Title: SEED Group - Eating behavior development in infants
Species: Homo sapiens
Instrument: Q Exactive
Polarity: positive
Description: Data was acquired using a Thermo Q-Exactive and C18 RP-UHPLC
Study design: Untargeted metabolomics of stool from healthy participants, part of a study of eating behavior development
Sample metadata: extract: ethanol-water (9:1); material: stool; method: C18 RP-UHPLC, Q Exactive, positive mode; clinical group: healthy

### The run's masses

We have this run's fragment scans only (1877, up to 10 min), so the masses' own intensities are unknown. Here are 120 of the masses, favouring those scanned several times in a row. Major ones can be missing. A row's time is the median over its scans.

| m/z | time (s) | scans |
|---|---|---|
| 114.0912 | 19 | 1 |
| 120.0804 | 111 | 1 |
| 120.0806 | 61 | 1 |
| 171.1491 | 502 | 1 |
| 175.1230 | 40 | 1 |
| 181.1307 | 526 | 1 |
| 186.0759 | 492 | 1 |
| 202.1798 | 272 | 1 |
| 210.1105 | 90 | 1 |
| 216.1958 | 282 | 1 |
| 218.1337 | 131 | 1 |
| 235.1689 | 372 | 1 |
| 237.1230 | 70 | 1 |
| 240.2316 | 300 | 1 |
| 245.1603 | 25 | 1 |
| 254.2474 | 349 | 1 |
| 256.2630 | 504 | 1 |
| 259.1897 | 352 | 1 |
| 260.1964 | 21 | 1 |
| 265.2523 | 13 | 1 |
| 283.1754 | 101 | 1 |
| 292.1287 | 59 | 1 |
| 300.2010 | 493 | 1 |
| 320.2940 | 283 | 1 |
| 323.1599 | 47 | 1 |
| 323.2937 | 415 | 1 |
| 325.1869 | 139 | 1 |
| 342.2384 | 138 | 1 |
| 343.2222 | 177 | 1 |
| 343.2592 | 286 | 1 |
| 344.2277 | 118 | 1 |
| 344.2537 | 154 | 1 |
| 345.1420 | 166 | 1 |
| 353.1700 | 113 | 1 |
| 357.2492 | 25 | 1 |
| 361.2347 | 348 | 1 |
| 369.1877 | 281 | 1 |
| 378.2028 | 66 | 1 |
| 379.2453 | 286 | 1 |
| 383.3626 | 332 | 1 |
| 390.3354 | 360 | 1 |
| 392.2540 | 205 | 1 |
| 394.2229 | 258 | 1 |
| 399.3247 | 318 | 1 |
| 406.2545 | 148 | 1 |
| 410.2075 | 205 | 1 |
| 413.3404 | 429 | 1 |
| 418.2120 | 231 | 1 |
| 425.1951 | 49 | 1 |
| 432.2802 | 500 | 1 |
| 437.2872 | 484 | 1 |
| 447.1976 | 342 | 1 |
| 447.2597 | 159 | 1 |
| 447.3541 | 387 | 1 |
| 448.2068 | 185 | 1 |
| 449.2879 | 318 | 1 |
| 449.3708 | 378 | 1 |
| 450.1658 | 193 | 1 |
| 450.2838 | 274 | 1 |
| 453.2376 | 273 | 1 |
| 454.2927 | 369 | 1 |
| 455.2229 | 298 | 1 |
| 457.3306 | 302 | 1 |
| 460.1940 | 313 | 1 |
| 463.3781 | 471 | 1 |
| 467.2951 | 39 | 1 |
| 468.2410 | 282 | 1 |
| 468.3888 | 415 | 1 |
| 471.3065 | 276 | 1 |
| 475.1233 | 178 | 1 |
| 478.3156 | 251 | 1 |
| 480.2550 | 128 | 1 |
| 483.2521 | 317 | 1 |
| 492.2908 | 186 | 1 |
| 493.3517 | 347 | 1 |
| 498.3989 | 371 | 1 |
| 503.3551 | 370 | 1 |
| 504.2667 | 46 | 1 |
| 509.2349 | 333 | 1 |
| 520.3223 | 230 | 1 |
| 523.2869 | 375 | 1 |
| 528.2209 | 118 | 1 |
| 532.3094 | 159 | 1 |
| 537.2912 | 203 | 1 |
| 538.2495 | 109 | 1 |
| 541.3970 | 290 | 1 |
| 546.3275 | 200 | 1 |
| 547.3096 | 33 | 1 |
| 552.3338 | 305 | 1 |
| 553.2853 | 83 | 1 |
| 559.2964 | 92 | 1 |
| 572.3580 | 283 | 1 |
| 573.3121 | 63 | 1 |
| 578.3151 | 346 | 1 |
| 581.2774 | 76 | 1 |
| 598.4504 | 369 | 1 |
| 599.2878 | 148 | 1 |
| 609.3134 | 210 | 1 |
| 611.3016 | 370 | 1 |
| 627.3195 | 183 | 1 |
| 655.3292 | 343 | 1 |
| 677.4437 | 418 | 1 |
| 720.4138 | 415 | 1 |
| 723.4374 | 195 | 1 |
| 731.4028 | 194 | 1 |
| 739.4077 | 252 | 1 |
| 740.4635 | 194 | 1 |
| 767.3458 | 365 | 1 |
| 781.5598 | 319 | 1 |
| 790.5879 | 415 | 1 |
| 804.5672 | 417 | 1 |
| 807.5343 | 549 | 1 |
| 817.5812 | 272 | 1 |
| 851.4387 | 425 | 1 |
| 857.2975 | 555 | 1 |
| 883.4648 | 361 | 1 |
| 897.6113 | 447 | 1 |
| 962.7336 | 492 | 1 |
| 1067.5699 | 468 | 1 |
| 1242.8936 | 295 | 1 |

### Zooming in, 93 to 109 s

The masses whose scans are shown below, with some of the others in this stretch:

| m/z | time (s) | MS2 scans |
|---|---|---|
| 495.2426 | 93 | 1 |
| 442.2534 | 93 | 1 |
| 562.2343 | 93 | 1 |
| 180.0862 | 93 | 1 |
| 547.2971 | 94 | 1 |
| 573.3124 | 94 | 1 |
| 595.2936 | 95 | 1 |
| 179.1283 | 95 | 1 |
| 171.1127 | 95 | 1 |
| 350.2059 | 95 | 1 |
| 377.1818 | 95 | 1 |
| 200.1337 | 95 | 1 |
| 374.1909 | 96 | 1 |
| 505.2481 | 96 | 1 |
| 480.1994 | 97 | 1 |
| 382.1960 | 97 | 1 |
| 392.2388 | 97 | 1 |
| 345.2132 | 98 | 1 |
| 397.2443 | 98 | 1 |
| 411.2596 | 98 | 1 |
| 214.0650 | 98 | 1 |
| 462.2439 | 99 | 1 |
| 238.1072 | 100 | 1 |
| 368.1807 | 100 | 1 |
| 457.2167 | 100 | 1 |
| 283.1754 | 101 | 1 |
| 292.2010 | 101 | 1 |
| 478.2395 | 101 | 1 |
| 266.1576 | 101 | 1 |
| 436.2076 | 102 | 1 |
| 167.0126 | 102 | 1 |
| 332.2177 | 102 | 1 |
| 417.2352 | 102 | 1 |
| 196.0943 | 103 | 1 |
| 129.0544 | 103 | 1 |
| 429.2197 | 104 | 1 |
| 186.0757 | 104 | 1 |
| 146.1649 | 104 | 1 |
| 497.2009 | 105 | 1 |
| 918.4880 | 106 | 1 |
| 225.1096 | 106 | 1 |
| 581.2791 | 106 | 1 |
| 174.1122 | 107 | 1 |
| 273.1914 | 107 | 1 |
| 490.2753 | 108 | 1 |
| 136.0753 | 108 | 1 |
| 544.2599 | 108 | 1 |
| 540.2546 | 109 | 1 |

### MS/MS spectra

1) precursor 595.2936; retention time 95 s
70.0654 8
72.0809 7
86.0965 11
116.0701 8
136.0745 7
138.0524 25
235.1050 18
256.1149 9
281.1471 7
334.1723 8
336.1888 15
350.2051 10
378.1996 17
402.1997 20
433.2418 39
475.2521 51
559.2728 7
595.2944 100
Ion C26H44N4NaO10+, likely [M+Na]+ of C26H44N4O10; structure open. (p = 0.96).
Peaks: 70.0654: C4H8N+; 72.0809: C4H10N+; 86.0965: C5H12N+; 116.0701: C5H10NO2+; 136.0745: C6H8N4+•; 138.0524: C5H9NNaO2+; 235.1050: C10H16N2NaO3+; 281.1471: C12H22N2NaO4+; 334.1723: C15H25N3NaO4+; 336.1888: C15H27N3NaO4+; 350.2051: C16H29N3NaO4+; 378.1996: C17H29N3NaO5+; 402.1997: C19H29N3NaO5+; 433.2418: C20H34N4NaO5+; 595.2944: precursor

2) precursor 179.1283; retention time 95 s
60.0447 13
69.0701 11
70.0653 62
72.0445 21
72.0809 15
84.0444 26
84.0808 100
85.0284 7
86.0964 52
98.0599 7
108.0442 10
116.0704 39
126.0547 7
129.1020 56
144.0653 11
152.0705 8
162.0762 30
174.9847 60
Small ions: 86.0964 C5H12N+, 84.0808 C5H10N+, 72.0809 C4H10N+, 70.0653 C4H8N+. Commonly read as 86.0964 (leucine or isoleucine immonium), 84.0808 (lysine or pipecolate immonium), 70.0653 (proline immonium), though other structures fit.

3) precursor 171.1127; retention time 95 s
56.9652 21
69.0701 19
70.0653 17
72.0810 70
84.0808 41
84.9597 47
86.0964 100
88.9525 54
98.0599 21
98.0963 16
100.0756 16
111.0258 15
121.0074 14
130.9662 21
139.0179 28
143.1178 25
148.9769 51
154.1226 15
Composition C8H15N2O2+; not identified further. (p = 0.99).
Possible structures for C8H14N2O2 [M+H]+ (probability): 2-methyl-5-propan-2-yl-2,5-dihydropyrazine-3,6-diol, CC1N=C(O)C(C(C)C)N=C1O: 0.15; other: 0.85
Peaks: 69.0701: C5H9+; 70.0653: C4H8N+; 72.0810: C4H10N+ (C4H5NO2 lost); 84.0808: C5H10N+ (C3H5NO2 lost); 86.0964: C5H12N+ (C3H3NO2 lost); 98.0599: C5H8NO+ (C3H7NO lost); 98.0963: C6H12N+ (C2H3NO2 lost); 100.0756: C5H10NO+ (C3H5NO lost); 143.1178: C7H15N2O+ (CO lost)

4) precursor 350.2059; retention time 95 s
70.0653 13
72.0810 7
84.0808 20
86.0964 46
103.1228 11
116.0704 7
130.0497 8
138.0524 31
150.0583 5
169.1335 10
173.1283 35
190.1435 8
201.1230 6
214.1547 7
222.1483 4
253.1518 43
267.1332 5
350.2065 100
Ion C16H29N3NaO4+, likely [M+Na]+ of C16H29N3O4; structure open. (p = 0.84).
Peaks: 70.0653: C4H8N+; 72.0810: C4H10N+; 84.0808: C5H10N+; 86.0964: C5H12N+; 103.1228: C5H15N2+; 116.0704: C5H10NO2+; 130.0497: C5H8NO3+; 138.0524: C5H9NNaO2+; 169.1335: C9H17N2O+; 173.1283: C8H17N2O2+; 190.1435: C9H20NO3+; 201.1230: C9H17N2O3+; 214.1547: C10H20N3O2+; 222.1483: C13H20NO2+; 253.1518: C11H22N2NaO3+ (C5H7NO lost); 267.1332: C13H19N2O4+; 350.2065: precursor

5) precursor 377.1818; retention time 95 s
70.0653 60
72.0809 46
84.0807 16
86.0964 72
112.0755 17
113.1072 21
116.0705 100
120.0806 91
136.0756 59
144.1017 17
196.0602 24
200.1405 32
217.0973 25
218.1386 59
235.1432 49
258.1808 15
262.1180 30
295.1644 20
Tentatively Phe-Asn-Pro, NC(=O)CC(NC(=O)C(N)Cc1ccccc1)C(=O)N1CCCC1C(=O)O or a related isomer (C18H24N4O5, [M+H]+). (p = 0.62). Class: Carboxylic acids and derivatives.
Peaks: 70.0653: C4H8N+; 72.0809: C4H10N+; 84.0807: C5H10N+; 86.0964: C5H12N+; 112.0755: C6H10NO+; 113.1072: C6H13N2+; 116.0705: C5H10NO2+; 120.0806: C8H10N+; 136.0756: C8H10NO+; 144.1017: C7H14NO2+; 196.0602: C9H10NO4+; 217.0973: C12H13N2O2+; 218.1386: C10H20NO4+; 235.1432: C13H19N2O2+; 262.1180: C13H16N3O3+; 295.1644: C15H23N2O4+ (C3H2N2O lost)

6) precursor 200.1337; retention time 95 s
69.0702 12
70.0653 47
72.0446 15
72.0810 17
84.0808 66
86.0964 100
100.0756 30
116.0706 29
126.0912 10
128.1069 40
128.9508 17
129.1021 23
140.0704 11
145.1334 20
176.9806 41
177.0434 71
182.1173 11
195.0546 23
No annotation.

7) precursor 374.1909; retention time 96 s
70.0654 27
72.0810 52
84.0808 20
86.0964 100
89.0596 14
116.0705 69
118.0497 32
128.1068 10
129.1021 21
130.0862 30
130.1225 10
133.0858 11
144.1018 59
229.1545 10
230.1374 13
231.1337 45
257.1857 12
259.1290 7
Ion C16H28N3O7+, likely [M+H]+ of C16H27N3O7; structure open. (p = 0.99). Class: Carboxylic acids and derivatives.
Peaks: 70.0654: C4H8N+; 72.0810: C4H10N+; 84.0808: C5H10N+; 86.0964: C5H12N+; 89.0596: C4H9O2+; 116.0705: C5H10NO2+; 118.0497: C4H8NO3+; 128.1068: C7H14NO+; 129.1021: C6H13N2O+; 130.0862: C6H12NO2+; 130.1225: C7H16NO+; 133.0858: C6H13O3+; 144.1018: C7H14NO2+; 229.1545: C11H21N2O3+; 230.1374: C11H20NO4+; 231.1337: C10H19N2O4+; 257.1857: C13H25N2O3+; 259.1290: C11H19N2O5+

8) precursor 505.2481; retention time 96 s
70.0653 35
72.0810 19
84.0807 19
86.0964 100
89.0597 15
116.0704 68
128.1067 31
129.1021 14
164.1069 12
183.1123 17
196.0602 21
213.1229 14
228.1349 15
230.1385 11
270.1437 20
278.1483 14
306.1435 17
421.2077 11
Small ions: 164.1069 C10H14NO+, 129.1021 C6H13N2O+, 116.0704 C5H10NO2+, 89.0597 C4H9O2+, 86.0964 C5H12N+, 84.0807 C5H10N+, 72.0810 C4H10N+, 70.0653 C4H8N+. Commonly read as 86.0964 (leucine or isoleucine immonium), 84.0807 (lysine or pipecolate immonium), 70.0653 (proline immonium), though other structures fit.

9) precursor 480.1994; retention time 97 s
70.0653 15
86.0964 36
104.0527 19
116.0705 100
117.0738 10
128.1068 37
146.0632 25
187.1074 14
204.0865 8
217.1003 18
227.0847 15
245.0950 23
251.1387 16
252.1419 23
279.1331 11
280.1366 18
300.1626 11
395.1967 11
Small ions: 128.1068 C7H14NO+, 116.0705 C5H10NO2+, 86.0964 C5H12N+, 70.0653 C4H8N+. Commonly read as 86.0964 (leucine or isoleucine immonium), 70.0653 (proline immonium), though other structures fit.

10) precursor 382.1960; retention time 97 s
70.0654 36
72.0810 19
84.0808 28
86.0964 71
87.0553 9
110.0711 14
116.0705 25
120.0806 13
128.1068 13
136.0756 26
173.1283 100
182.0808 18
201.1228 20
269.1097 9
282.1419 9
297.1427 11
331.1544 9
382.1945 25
Ion C18H28N3O6+, likely [M+H]+ of C18H27N3O6; structure open. (p = 0.96). Class: Polypeptides.
Peaks: 70.0654: C4H8N+; 72.0810: C4H10N+; 84.0808: C5H10N+; 86.0964: C5H12N+; 87.0553: C3H7N2O+; 110.0711: C5H8N3+; 116.0705: C5H10NO2+; 120.0806: C8H10N+; 128.1068: C7H14NO+; 136.0756: C8H10NO+; 173.1283: C8H17N2O2+; 182.0808: C9H12NO3+; 201.1228: C9H17N2O3+; 297.1427: C14H21N2O5+ (C4H7NO lost); 382.1945: precursor

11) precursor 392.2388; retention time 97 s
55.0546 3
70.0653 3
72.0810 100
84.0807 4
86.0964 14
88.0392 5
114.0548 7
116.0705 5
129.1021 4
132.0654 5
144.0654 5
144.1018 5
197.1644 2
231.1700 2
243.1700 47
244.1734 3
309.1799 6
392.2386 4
Ion formula probably C17H34N3O7+. Another ion of the same compound would help confirm this. (p = 0.81).
Peaks: 72.0810: C4H10N+; 84.0807: C5H10N+; 86.0964: C5H12N+; 88.0392: C3H6NO2+; 114.0548: C5H8NO2+; 116.0705: C5H10NO2+; 132.0654: C5H10NO3+; 144.0654: C6H10NO3+; 144.1018: C7H14NO2+; 243.1700: C12H23N2O3+; 309.1799: C16H25N2O4+; 392.2386: precursor

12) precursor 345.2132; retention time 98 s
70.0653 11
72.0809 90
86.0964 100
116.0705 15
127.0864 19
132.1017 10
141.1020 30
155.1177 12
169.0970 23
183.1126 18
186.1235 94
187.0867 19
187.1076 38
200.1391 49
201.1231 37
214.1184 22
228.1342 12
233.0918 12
Ion C15H29N4O5+, likely [M+H]+ of C15H28N4O5; structure open. (p = 0.98).
Peaks: 70.0653: C4H8N+; 72.0809: C4H10N+; 86.0964: C5H12N+; 116.0705: C5H10NO2+; 127.0864: C6H11N2O+; 132.1017: C6H14NO2+; 141.1020: C7H13N2O+; 155.1177: C8H15N2O+; 169.0970: C8H13N2O2+; 183.1126: C9H15N2O2+; 186.1235: C8H16N3O2+; 187.0867: C11H11N2O+; 187.1076: C8H15N2O3+; 200.1391: C9H18N3O2+; 201.1231: C9H17N2O3+; 214.1184: C9H16N3O3+; 228.1342: C10H18N3O3+

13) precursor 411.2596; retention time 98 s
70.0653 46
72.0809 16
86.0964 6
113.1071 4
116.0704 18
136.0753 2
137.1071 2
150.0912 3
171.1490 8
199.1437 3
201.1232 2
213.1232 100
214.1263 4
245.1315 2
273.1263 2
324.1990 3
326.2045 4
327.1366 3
Likely CC(C)C(N)C(=O)NC(C(=O)N1CCCC1C(=O)N1CCCC1C(=O)O)C(C)C or a close isomer (C20H34N4O5, [M+H]+). (p = 0.74). Class: Polypeptides.
Peaks: 70.0653: C4H8N+; 72.0809: C4H10N+; 86.0964: C5H12N+; 113.1071: C6H13N2+; 116.0704: C5H10NO2+; 171.1490: C9H19N2O+; 213.1232: C10H17N2O3+

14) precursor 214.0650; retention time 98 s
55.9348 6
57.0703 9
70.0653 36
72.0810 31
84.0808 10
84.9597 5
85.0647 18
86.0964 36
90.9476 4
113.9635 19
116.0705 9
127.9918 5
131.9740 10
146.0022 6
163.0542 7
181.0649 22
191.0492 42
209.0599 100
Likely calcium adduct ion: CaC10H12N3+. (p = 0.71)

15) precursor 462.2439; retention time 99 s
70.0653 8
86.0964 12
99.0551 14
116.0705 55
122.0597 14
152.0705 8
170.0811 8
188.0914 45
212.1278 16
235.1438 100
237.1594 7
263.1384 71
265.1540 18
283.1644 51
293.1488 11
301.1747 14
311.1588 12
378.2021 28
Ion C20H36N3O9+, likely [M+H]+ of C20H35N3O9; structure open. (p = 0.88).
Possible structures for C20H35N3O9 [M+H]+ (probability): CC(C)CC(NC(=O)C(C)NCC(=O)C(O)C(O)C(O)CO)C(=O)N1CCCC1C(=O)O (in silico): 0.07; CCC(C)C(NC(=O)C(C)NCC(=O)C(O)C(O)C(O)CO)C(=O)N1CCCC1C(=O)O (in silico): 0.05; other: 0.88
Peaks: 70.0653: C4H8N+; 86.0964: C5H12N+; 99.0551: C4H7N2O+; 116.0705: C5H10NO2+; 122.0597: C7H8NO+; 152.0705: C8H10NO2+; 170.0811: C8H12NO3+; 188.0914: C8H14NO4+; 212.1278: C11H18NO3+; 235.1438: C13H19N2O2+; 237.1594: C13H21N2O2+; 265.1540: C14H21N2O3+; 283.1644: C14H23N2O4+; 301.1747: C14H25N2O5+; 311.1588: C15H23N2O5+; 378.2021: C19H28N3O5+

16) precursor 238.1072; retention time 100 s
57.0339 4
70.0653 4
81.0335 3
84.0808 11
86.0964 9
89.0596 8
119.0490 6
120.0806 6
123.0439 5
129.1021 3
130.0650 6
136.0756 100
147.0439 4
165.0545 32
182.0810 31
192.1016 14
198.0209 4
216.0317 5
Level 2: C12H15NO4 | [M+H]+ | CCC(=O)NC(Cc1ccc(O)cc1)C(=O)O.
Peaks: 57.0339: C3H5O+; 86.0964: C5H12N+; 89.0596: C4H9O2+; 119.0490: C8H7O+; 123.0439: C7H7O2+; 136.0756: C8H10NO+ tyrosine immonium; 147.0439: C9H7O2+ (C3H9NO2 lost); 165.0545: C9H9O3+ (C3H7NO lost); 182.0810: C9H12NO3+ (C3H4O lost); 192.1016: C11H14NO2+ (CH2O2 lost)

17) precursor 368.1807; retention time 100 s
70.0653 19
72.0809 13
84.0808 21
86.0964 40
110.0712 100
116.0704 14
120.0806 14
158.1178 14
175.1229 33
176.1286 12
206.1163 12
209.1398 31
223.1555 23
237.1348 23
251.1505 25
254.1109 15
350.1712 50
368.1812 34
Ion formula probably C17H26N3O6+. This scan alone may not settle the call. (p = 0.80).
Peaks: 70.0653: C4H8N+; 72.0809: C4H10N+; 84.0808: C5H10N+; 86.0964: C5H12N+; 110.0712: C5H8N3+; 116.0704: C5H10NO2+; 120.0806: C8H10N+; 158.1178: C8H16NO2+; 175.1229: C11H15N2+; 206.1163: C12H16NO2+; 209.1398: C12H19NO2+•; 223.1555: C13H21NO2+•; 237.1348: C13H19NO3+•; 251.1505: C14H21NO3+•; 350.1712: C17H24N3O5+ (H2O lost); 368.1812: precursor

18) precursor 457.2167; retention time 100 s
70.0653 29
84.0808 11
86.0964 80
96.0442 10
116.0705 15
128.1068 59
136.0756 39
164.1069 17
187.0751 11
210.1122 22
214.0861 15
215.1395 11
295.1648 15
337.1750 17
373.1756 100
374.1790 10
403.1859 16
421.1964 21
Ion C21H33N2O9+, likely [M+H]+ of C21H32N2O9; structure open. (p = 0.90). Class: Carboxylic acids and derivatives.
Peaks: 70.0653: C4H8N+; 84.0808: C5H10N+; 86.0964: C5H12N+; 96.0442: C5H6NO+; 116.0705: C5H10NO2+; 128.1068: C7H14NO+; 136.0756: C8H10NO+; 164.1069: C10H14NO+; 187.0751: C12H11O2+; 210.1122: C11H16NO3+; 214.0861: C13H12NO2+; 215.1395: C10H19N2O3+; 295.1648: C15H23N2O4+; 337.1750: C17H25N2O5+; 373.1756: C20H25N2O5+; 403.1859: C21H27N2O6+ (3 H2O lost); 421.1964: C21H29N2O7+ (2 H2O lost)

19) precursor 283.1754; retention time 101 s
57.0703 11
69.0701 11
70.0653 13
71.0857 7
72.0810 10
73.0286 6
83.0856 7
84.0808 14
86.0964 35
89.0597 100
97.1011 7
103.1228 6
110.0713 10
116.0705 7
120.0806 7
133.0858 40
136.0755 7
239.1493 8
Small ions: 136.0755 C8H10NO+, 133.0858 C6H13O3+, 120.0806 C8H10N+, 116.0705 C5H10NO2+, 110.0713 C5H8N3+, 103.1228 C5H15N2+, 89.0597 C4H9O2+, 86.0964 C5H12N+, 84.0808 C5H10N+, 83.0856 C6H11+, 73.0286 C3H5O2+, 72.0810 C4H10N+, 71.0857 C5H11+, 70.0653 C4H8N+, 69.0701 C5H9+, 57.0703 C4H9+. Commonly read as 133.0858 (polyethylene glycol unit), 89.0597 (polyethylene glycol unit), 86.0964 (leucine or isoleucine immonium), though other structures fit. Tentative formulas, best first: C13H23N4O3+, score 0.32.

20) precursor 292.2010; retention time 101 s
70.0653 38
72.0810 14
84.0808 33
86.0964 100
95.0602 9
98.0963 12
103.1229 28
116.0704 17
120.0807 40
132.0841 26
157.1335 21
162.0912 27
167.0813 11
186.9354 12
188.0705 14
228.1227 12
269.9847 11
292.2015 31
Ion formula probably C16H26N3O2+. Another ion of the same compound would help confirm this. (p = 0.61).
Peaks: 70.0653: C4H8N+; 72.0810: C4H10N+; 84.0808: C5H10N+; 86.0964: C5H12N+; 95.0602: C5H7N2+; 98.0963: C6H12N+; 103.1229: C5H15N2+; 116.0704: C5H10NO2+; 120.0807: C8H10N+; 157.1335: C8H17N2O+; 162.0912: C10H12NO+; 167.0813: C8H11N2O2+; 292.2015: precursor

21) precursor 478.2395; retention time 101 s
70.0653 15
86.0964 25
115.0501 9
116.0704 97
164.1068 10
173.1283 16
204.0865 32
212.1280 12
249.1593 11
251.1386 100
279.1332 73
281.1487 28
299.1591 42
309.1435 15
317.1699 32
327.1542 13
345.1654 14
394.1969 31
Ion C20H36N3O10+, likely [M+H]+ of C20H35N3O10; structure open. (p = 0.81).
Possible structures for C20H35N3O10 [M+H]+ (probability): CC(C)CC(NC(=O)C(CO)NCC(=O)C(O)C(O)C(O)CO)C(=O)N1CCCC1C(=O)O (in silico): 0.07; CCC(C)C(NC(=O)C(CO)NCC(=O)C(O)C(O)C(O)CO)C(=O)N1CCCC1C(=O)O (in silico): 0.03; other: 0.90
Peaks: 70.0653: C4H8N+; 86.0964: C5H12N+; 115.0501: C4H7N2O2+; 116.0704: C5H10NO2+; 164.1068: C10H14NO+; 173.1283: C8H17N2O2+; 204.0865: C8H14NO5+; 212.1280: C11H18NO3+; 249.1593: C14H21N2O2+; 251.1386: C13H19N2O3+; 281.1487: C14H21N2O4+; 299.1591: C14H23N2O5+; 317.1699: C14H25N2O6+; 327.1542: C15H23N2O6+; 345.1654: C15H25N2O7+; 394.1969: C19H28N3O6+

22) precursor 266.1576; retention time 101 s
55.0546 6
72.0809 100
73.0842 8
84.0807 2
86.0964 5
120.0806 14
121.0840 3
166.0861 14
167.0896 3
Likely Valylphenylalanine, CC(C)C(N)C(=O)NC(Cc1ccccc1)C(=O)O or a close isomer (C14H20N2O3, [M+H]+). (p = 0.70) Class: Carboxylic acids and derivatives. The selected precursor is its M+1 isotope peak.

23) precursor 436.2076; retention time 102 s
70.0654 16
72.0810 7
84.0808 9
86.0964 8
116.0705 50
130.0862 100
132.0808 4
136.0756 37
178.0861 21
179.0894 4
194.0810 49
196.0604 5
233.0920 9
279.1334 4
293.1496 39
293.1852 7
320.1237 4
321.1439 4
Ion formula probably C21H30N3O7+. (p = 0.59).
Peaks: 70.0654: C4H8N+; 72.0810: C4H10N+; 84.0808: C5H10N+; 86.0964: C5H12N+; 116.0705: C5H10NO2+; 130.0862: C6H12NO2+; 132.0808: C9H10N+; 136.0756: C8H10NO+; 178.0861: C10H12NO2+; 194.0810: C10H12NO3+; 196.0604: C9H10NO4+; 233.0920: C12H13N2O3+; 279.1334: C14H19N2O4+; 293.1496: C15H21N2O4+; 293.1852: C16H25N2O3+; 320.1237: C15H18N3O5+; 321.1439: C16H21N2O5+

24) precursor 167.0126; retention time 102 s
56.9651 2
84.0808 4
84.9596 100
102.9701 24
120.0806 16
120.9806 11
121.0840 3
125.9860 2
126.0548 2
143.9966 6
Likely calcium adduct ion: CaC5H7N2O2+. (p = 0.86)

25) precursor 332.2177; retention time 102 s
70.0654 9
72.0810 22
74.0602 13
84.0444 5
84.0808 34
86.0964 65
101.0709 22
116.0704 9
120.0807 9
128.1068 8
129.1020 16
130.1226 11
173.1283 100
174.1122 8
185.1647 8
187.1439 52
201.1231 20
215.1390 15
Ion C15H30N3O5+, likely [M+H]+ of C15H29N3O5; structure open. (p = 0.96).
Possible structures for C15H29N3O5 [M+H]+ (probability): Thr-Val-Leu, CC(C)CC(NC(=O)C(NC(=O)C(N)C(C)O)C(C)C)C(=O)O: 0.20; Thr-Val-Ile, CCC(C)C(NC(=O)C(NC(=O)C(N)C(C)O)C(C)C)C(=O)O: 0.14; other: 0.66
Peaks: 70.0654: C4H8N+; 72.0810: C4H10N+; 74.0602: C3H8NO+; 84.0444: C4H6NO+; 84.0808: C5H10N+; 86.0964: C5H12N+; 101.0709: C4H9N2O+; 116.0704: C5H10NO2+; 120.0807: C8H10N+; 128.1068: C7H14NO+; 129.1020: C6H13N2O+; 130.1226: C7H16NO+; 173.1283: C8H17N2O2+; 174.1122: C8H16NO3+; 185.1647: C10H21N2O+; 187.1439: C9H19N2O2+; 201.1231: C9H17N2O3+; 215.1390: C10H19N2O3+

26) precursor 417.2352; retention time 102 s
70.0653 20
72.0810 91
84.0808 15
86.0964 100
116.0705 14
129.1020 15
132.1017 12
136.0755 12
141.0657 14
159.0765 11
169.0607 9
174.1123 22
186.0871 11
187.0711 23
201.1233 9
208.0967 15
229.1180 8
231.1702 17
Ion C18H33N4O7+, likely [M+H]+ of C18H32N4O7; structure open. (p = 0.95).
Peaks: 70.0653: C4H8N+; 72.0810: C4H10N+; 84.0808: C5H10N+; 86.0964: C5H12N+; 116.0705: C5H10NO2+; 129.1020: C6H13N2O+; 132.1017: C6H14NO2+; 136.0755: C8H10NO+; 141.0657: C6H9N2O2+; 159.0765: C6H11N2O3+; 169.0607: C7H9N2O3+; 174.1123: C8H16NO3+; 186.0871: C7H12N3O3+; 187.0711: C7H11N2O4+; 201.1233: C9H17N2O3+; 208.0967: C11H14NO3+; 229.1180: C10H17N2O4+; 231.1702: C11H23N2O3+

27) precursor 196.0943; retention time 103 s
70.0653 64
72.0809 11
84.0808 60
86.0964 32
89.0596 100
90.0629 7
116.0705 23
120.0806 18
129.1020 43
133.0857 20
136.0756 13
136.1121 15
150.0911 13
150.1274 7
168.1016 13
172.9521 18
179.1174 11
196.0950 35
Ion C8H15NNaO3+, likely [M+Na]+ of C8H15NO3; structure open. Another ion of the same compound would help confirm this. (p = 0.83).
Peaks: 70.0653: C4H8N+; 72.0809: C4H10N+; 84.0808: C5H10N+; 86.0964: C5H12N+; 89.0596: C4H9O2+; 116.0705: C5H10NO2+ (C3H5NaO lost); 120.0806: C8H10N+; 133.0857: C6H13O3+ (C2H2NNa lost); 136.0756: C8H10NO+; 196.0950: precursor

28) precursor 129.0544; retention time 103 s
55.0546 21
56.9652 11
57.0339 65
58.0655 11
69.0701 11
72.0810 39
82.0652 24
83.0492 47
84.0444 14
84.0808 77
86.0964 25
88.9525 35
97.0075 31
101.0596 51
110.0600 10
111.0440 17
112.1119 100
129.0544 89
Losses from the precursor: H2O to 111.0440, CO to 101.0596, CH2O2 to 83.0492, C2H2O3 to 55.0546. Small ions: 111.0440 C6H7O2+, 101.0596 C5H9O2+, 84.0444 C4H6NO+, 83.0492 C5H7O+, 69.0701 C5H9+, 57.0339 C3H5O+, 55.0546 C4H7+.

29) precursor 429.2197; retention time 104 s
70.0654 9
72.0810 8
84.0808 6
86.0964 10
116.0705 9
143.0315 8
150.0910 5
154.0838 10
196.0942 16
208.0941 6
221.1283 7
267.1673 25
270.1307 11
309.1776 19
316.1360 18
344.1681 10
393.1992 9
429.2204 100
Ion C18H34N2NaO8+, likely [M+Na]+ of C18H34N2O8; structure open. (p = 0.94). Class: Carboxylic acids and derivatives.
Peaks: 70.0654: C4H8N+; 72.0810: C4H10N+; 84.0808: C5H10N+; 86.0964: C5H12N+; 116.0705: C5H10NO2+; 143.0315: C4H8NaO4+; 150.0910: C9H12NO+; 154.0838: C6H13NNaO2+; 196.0942: C8H15NNaO3+; 208.0941: C9H15NNaO3+; 221.1283: C12H17N2O2+; 267.1673: C12H24N2NaO3+; 270.1307: C11H21NNaO5+; 309.1776: C14H26N2NaO4+; 316.1360: C12H23NNaO7+; 344.1681: C14H27NNaO7+ (C4H7NO lost); 429.2204: precursor

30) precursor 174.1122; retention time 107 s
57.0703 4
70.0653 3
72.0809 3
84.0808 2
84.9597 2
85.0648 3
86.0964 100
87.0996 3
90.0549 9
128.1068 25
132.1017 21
Comes out with scan 27, and together they fit one molecule, C8H15NO3, as [M+Na]+ there and [M+H]+ here. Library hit: N-acetyl-l-leucine; C8H15NO3; [M+H]+; CC(=O)NC(CC(C)C)C(=O)O. Alternative with the same formula: N-Acetyl-D-allo-isoleucine (CCC(C)C(N=C(C)O)C(=O)O). Belongs to Organic acids and derivatives > Carboxylic acids and derivatives.
Peaks: 86.0964: C5H12N+ (C3H4O3 lost); 128.1068: C7H14NO+ (CH2O2 lost); 132.1017: C6H14NO2+ (C2H2O lost)

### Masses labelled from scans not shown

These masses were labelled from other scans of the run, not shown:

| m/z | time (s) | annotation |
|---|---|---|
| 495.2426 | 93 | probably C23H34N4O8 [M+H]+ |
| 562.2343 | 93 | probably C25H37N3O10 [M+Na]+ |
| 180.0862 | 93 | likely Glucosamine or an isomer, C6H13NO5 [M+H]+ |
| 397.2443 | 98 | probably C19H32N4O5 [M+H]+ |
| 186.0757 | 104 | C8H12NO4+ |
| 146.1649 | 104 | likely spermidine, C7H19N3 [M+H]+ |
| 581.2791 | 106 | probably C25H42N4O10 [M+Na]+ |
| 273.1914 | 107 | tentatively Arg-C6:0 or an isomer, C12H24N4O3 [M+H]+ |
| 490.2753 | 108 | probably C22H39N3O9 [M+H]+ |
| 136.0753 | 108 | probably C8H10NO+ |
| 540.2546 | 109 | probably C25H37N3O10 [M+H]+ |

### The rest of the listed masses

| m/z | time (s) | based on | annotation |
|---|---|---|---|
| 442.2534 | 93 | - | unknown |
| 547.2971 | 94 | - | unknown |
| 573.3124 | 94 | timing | probably [M+H]+ of the molecule that gives 595.2936 (C26H44N4O10) |
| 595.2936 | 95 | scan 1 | probably C26H44N4O10 [M+Na]+ |
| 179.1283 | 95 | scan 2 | unknown |
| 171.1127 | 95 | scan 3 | C8H15N2O2+ |
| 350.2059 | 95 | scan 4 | probably C16H29N3O4 [M+Na]+ |
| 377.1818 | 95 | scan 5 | tentatively Phe-Asn-Pro or an isomer, C18H24N4O5 [M+H]+ |
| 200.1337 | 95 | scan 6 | unknown |
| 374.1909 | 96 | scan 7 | probably C16H27N3O7 [M+H]+ |
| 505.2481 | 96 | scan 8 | unknown |
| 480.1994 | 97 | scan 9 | unknown |
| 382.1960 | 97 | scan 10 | probably C18H27N3O6 [M+H]+ |
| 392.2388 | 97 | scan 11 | tentatively C17H34N3O7+ |
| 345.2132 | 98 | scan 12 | probably C15H28N4O5 [M+H]+ |
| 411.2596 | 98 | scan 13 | likely CC(C)C(N)C(=O)NC(C(=O)N1CCCC1C(=O)N1CCCC1C(=O)O)C(C)C or an isomer, C20H34N4O5 [M+H]+ |
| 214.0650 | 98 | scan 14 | probably a calcium adduct ion |
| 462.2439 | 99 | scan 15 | probably C20H35N3O9 [M+H]+ |
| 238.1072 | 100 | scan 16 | putatively CCC(=O)NC(Cc1ccc(O)cc1)C(=O)O, C12H15NO4 [M+H]+ |
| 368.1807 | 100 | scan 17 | tentatively C17H26N3O6+ |
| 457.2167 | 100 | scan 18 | probably C21H32N2O9 [M+H]+ |
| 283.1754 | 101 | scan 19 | unknown |
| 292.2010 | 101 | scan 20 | tentatively C16H26N3O2+ |
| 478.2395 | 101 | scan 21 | probably C20H35N3O10 [M+H]+ |
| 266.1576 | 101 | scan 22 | perhaps an isotope peak of C14H21N2O3+ |
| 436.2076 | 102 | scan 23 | tentatively C21H30N3O7+ |
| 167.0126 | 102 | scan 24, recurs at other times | probably a calcium adduct ion (perhaps background, or a peak's tail) |
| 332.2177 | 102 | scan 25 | probably C15H29N3O5 [M+H]+ |
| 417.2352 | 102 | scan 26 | probably C18H32N4O7 [M+H]+ |
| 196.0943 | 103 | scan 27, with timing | probably [M+Na]+ of the molecule that gives 174.1122 (putatively N-acetyl-l-leucine or an isomer) |
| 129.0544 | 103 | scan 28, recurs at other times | unknown (perhaps background, or a peak's tail) |
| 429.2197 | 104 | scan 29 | probably C18H34N2O8 [M+Na]+ |
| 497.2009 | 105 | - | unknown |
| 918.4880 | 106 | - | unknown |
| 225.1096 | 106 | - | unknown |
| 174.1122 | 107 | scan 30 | putatively N-acetyl-l-leucine or an isomer, C8H15NO3 [M+H]+ |
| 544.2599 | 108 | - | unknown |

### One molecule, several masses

- At 95 s, 2 masses probably come from one molecule, C26H44N4O10: 595.2936 [M+Na]+ and 573.3124 [M+H]+.
- At 107 s, 2 masses probably come from one molecule, putatively N-acetyl-l-leucine or an isomer (C8H15NO3): 174.1122 [M+H]+ and 196.0943 [M+Na]+.